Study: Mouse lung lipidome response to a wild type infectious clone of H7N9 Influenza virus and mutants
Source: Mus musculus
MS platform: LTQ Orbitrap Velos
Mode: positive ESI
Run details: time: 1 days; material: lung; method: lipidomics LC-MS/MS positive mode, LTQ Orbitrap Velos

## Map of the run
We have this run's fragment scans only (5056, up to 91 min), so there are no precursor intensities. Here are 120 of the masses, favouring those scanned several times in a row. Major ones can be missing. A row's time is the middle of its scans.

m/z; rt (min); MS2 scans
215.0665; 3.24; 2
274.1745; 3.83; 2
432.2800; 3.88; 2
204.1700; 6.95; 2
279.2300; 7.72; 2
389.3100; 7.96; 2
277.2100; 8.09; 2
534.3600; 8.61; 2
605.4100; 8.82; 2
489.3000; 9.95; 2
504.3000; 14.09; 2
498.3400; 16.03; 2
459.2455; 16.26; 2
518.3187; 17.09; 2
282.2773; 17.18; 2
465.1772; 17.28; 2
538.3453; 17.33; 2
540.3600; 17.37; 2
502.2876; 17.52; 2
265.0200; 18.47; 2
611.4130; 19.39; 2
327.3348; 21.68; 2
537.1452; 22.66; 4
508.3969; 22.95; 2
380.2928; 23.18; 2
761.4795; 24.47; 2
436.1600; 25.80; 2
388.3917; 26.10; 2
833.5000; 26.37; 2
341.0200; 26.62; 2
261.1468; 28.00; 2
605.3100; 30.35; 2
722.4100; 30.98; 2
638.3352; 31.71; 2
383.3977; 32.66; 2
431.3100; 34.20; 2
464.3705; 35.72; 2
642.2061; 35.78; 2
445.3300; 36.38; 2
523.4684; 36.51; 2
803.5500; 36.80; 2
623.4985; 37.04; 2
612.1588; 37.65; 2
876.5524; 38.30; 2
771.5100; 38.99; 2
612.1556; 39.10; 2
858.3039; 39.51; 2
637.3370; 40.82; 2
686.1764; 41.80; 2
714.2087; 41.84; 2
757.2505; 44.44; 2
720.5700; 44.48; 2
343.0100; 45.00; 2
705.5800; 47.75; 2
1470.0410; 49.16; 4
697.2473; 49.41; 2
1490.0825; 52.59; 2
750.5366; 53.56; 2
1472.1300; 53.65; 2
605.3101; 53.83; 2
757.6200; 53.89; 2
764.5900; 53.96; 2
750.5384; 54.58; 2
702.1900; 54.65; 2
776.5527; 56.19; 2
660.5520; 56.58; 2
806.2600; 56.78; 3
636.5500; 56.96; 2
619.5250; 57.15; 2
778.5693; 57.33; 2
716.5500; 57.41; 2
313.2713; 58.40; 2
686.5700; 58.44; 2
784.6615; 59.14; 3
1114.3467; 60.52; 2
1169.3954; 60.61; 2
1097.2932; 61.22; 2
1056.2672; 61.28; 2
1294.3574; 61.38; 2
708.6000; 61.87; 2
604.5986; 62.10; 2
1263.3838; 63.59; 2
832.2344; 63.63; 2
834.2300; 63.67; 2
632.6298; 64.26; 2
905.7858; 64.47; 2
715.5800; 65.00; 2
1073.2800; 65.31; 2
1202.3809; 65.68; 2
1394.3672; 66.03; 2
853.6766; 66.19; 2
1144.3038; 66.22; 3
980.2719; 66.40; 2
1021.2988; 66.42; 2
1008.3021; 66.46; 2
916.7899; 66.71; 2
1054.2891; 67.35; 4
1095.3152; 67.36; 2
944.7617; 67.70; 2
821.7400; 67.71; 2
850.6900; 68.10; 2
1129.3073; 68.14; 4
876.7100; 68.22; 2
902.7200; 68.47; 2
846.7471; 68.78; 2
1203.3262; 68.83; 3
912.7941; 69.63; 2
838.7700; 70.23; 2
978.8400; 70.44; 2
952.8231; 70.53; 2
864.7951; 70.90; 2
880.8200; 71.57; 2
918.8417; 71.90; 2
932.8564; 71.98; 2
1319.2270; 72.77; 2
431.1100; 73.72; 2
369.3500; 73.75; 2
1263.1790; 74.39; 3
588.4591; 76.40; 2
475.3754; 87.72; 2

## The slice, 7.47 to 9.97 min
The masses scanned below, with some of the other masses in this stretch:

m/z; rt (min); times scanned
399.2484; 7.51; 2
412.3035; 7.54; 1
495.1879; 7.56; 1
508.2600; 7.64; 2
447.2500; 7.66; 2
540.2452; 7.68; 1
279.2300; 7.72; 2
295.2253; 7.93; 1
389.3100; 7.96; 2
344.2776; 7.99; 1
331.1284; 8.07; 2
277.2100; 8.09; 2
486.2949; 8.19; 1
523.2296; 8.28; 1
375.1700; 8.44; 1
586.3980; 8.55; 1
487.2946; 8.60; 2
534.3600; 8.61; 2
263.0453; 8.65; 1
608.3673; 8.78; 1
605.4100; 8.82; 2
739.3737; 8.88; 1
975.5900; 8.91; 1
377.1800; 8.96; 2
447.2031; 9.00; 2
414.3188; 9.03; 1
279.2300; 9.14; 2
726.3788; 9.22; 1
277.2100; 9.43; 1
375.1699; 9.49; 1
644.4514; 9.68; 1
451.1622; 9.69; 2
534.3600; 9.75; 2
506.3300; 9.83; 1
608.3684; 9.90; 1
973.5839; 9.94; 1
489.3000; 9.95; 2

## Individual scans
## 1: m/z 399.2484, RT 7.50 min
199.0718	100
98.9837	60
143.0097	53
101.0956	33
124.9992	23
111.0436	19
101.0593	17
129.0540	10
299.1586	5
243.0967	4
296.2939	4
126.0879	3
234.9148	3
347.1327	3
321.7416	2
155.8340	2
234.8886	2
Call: Likely Tri(butoxyethyl)phosphate, CCCCOCCOP(=O)(OCCOCCCC)OCCOCCCC or a close isomer (C18H39O7P, [M+H]+). Confidence 0.87. Likely class: Organic phosphoric acids and derivatives.
Peak formulas, by exact mass: 199.0718 C6H16O5P+; 143.0097 C2H8O5P+; 129.0540 C6H9O3+; 124.9992 C2H6O4P+; 111.0436 C6H7O2+; 101.0956 C6H13O+; 101.0593 C5H9O2+; 98.9837 H4O4P+
Possible structures for C18H39O7P [M+H]+ (probability): Tri(butoxyethyl)phosphate, CCCCOCCOP(=O)(OCCOCCCC)OCCOCCCC: 0.44; not listed: 0.56

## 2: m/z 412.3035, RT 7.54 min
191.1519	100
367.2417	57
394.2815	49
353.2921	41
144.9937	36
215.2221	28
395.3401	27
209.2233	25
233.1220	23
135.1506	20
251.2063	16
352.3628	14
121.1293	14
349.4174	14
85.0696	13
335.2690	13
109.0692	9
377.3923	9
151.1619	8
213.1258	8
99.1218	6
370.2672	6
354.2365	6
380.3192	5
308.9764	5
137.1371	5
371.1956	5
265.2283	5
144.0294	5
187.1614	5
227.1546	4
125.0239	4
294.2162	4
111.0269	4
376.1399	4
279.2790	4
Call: Ion formula probably C23H42NO5+. This scan alone may not settle the call.

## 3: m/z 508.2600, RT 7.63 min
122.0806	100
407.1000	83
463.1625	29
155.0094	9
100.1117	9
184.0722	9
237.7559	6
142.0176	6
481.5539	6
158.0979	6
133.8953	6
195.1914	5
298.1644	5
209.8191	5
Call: Small ions: 122.0806 C4H12NO3+, 100.1117 C6H14N+.

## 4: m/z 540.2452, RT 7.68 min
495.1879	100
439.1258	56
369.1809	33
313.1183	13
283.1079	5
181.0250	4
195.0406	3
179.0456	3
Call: Ranked ion formulas (unconfirmed): C23H44NO9P2+ 0.37. Neutral losses: C2H7N to 495.1879.

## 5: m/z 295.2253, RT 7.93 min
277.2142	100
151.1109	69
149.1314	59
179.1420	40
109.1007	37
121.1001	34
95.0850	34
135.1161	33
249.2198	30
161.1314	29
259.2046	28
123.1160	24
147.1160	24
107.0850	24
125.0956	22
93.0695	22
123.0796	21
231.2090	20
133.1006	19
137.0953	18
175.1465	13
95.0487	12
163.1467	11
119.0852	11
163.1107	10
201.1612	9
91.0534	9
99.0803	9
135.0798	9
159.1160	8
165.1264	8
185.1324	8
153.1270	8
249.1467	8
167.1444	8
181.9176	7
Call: Likely formula C18H30O3 ([M+H]+, ion C18H31O3+). Confidence 0.82.
Peak formulas, by exact mass: 277.2142 C18H29O2+; 259.2046 C18H27O+; 249.2198 C17H29O+; 231.2090 C17H27+; 179.1420 C12H19O+; 175.1465 C13H19+; 165.1264 C11H17O+; 163.1467 C12H19+; 163.1107 C11H15O+; 161.1314 C12H17+; 159.1160 C12H15+; 153.1270 C10H17O+; 151.1109 C10H15O+; 149.1314 C11H17+; 147.1160 C11H15+; 137.0953 C9H13O+; 135.1161 C10H15+; 135.0798 C9H11O+; 133.1006 C10H13+; 125.0956 C8H13O+; 123.1160 C9H15+; 123.0796 C8H11O+; 121.1001 C9H13+; 119.0852 C9H11+; 109.1007 C8H13+; 107.0850 C8H11+; 99.0803 C6H11O+; 95.0850 C7H11+; 95.0487 C6H7O+; 93.0695 C7H9+; 91.0534 C7H7+

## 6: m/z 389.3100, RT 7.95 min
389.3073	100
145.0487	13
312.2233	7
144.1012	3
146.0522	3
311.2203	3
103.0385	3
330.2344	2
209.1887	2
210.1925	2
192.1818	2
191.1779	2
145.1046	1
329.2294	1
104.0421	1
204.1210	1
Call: Small ions: 144.1012 C7H14NO2+, 103.0385 C4H7O3+.

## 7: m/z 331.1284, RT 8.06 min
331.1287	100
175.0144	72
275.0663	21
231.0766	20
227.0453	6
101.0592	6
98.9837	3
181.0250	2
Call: Ion formula probably C15H24O6P+. Confidence 0.50.
Peak formulas, by exact mass: 331.1287 C15H24O6P+ (precursor); 275.0663 C11H16O6P+; 231.0766 C10H16O4P+; 227.0453 C10H12O4P+; 175.0144 C6H8O4P+; 101.0592 C5H9O2+; 98.9837 H4O4P+
Possible structures for C15H23O6P [M+H]+ (probability): CCCCOP(=O)(OCC1(CO)COC1)Oc1ccccc1 (in silico): 0.15; not listed: 0.85

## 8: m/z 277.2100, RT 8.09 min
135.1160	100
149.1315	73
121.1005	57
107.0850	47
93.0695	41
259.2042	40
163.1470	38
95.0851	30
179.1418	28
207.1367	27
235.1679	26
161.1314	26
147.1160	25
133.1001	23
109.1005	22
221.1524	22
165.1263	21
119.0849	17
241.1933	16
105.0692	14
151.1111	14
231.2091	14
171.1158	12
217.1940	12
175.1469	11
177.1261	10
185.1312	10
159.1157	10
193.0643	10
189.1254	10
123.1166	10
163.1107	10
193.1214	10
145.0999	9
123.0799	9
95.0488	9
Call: Ranked ion formulas (unconfirmed): C13H29N2O4+ 0.23.

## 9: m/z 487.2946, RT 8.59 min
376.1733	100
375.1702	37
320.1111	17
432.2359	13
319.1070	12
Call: Ion formula probably C29H44O4P+. Some main peaks are unassigned, so the spectrum may be mixed.

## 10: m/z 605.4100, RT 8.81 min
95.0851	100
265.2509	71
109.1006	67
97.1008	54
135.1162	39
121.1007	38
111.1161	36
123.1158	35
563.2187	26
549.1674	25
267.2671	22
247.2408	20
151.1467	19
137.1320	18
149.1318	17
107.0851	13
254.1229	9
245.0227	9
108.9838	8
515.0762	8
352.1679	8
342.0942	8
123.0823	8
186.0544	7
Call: Ranked ion formulas (unconfirmed): C34H57N2O7+ 0.10. Small ions: 151.1467 C11H19+, 149.1318 C11H17+, 137.1320 C10H17+, 135.1162 C10H15+, 123.1158 C9H15+, 121.1007 C9H13+, 111.1161 C8H15+, 109.1006 C8H13+, 107.0851 C8H11+, 97.1008 C7H13+, 95.0851 C7H11+.

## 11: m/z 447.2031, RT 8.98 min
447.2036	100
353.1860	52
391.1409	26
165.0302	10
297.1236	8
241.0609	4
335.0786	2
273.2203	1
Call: Ranked ion formulas (unconfirmed): C21H37O6P2+ 0.40. Neutral losses: C4H8 to 391.1409.

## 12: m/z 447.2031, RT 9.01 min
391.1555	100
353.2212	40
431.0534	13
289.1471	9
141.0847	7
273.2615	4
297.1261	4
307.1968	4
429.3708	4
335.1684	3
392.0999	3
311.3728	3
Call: Ranked ion formulas (unconfirmed): C22H31N4O4S+ 0.20.

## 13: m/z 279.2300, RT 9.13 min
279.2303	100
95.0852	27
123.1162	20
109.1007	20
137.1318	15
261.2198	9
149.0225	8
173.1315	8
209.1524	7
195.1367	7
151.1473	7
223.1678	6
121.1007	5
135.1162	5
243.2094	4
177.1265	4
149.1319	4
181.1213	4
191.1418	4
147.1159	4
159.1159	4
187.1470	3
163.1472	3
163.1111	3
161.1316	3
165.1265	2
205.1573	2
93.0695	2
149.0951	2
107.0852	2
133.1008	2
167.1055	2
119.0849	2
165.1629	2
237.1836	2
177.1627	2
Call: The ion is C18H31O2+. Confidence 1.00.
Peak formulas, by exact mass: 279.2303 C18H31O2+ (precursor); 261.2198 C18H29O+; 243.2094 C18H27+; 237.1836 C15H25O2+; 223.1678 C14H23O2+; 209.1524 C13H21O2+; 205.1573 C14H21O+; 195.1367 C12H19O2+; 191.1418 C13H19O+; 181.1213 C11H17O2+; 177.1627 C13H21+; 177.1265 C12H17O+; 167.1055 C10H15O2+; 165.1629 C12H21+; 165.1265 C11H17O+; 163.1472 C12H19+; 163.1111 C11H15O+; 161.1316 C12H17+; 151.1473 C11H19+; 149.1319 C11H17+; 149.0951 C10H13O+; 147.1159 C11H15+; 137.1318 C10H17+; 135.1162 C10H15+; 133.1008 C10H13+; 123.1162 C9H15+; 121.1007 C9H13+; 119.0849 C9H11+; 109.1007 C8H13+; 107.0852 C8H11+; 95.0852 C7H11+; 93.0695 C7H9+

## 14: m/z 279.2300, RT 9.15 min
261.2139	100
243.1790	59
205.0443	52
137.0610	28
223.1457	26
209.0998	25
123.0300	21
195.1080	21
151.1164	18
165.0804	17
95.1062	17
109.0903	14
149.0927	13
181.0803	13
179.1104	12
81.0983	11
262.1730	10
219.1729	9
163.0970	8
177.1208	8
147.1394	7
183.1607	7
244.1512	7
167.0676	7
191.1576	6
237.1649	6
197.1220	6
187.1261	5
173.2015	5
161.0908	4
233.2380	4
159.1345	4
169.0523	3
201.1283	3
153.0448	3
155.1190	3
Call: Ion formula probably C18H31O2+. Some main peaks are unassigned, so the spectrum may be mixed.

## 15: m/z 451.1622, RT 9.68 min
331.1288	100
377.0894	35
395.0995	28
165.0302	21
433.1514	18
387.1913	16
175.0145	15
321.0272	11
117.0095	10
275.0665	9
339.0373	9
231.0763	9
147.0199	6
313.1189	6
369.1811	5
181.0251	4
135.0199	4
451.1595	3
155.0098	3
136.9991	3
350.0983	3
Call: Neutral losses: H2O to 433.1514, C4H8 to 395.0995.

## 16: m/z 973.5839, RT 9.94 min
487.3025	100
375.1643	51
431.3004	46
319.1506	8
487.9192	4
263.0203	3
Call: Ion formula probably C58H87O8P2+. This ion alone may not settle the call.

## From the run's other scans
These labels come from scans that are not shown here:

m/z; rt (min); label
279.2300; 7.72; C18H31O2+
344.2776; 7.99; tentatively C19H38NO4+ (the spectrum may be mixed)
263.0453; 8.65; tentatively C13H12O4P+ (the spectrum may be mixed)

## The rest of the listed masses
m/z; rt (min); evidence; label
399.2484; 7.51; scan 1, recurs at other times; likely Tri(butoxyethyl)phosphate or an isomer, C18H39O7P [M+H]+, usually a lab contaminant (perhaps background, or a peak's tail)
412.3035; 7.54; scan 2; tentatively C23H42NO5+
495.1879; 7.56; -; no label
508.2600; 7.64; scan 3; no label
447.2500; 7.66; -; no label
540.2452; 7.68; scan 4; no label
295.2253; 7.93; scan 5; probably C18H30O3 [M+H]+
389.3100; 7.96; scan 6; no label
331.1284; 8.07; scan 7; tentatively C15H24O6P+
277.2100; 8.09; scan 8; no label
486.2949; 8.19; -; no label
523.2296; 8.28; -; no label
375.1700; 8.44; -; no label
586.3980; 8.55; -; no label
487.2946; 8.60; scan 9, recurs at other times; tentatively C29H44O4P+ (the spectrum may be mixed) (perhaps background, or a peak's tail)
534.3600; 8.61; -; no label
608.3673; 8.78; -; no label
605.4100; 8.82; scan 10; no label
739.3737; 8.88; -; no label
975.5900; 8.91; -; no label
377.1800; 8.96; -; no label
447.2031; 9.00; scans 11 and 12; no label
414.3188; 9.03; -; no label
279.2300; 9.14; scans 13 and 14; C18H31O2+
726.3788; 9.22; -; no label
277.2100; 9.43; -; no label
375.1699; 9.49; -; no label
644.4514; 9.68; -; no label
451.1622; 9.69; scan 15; no label
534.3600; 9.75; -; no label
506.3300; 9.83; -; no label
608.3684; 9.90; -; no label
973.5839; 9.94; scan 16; tentatively C58H87O8P2+
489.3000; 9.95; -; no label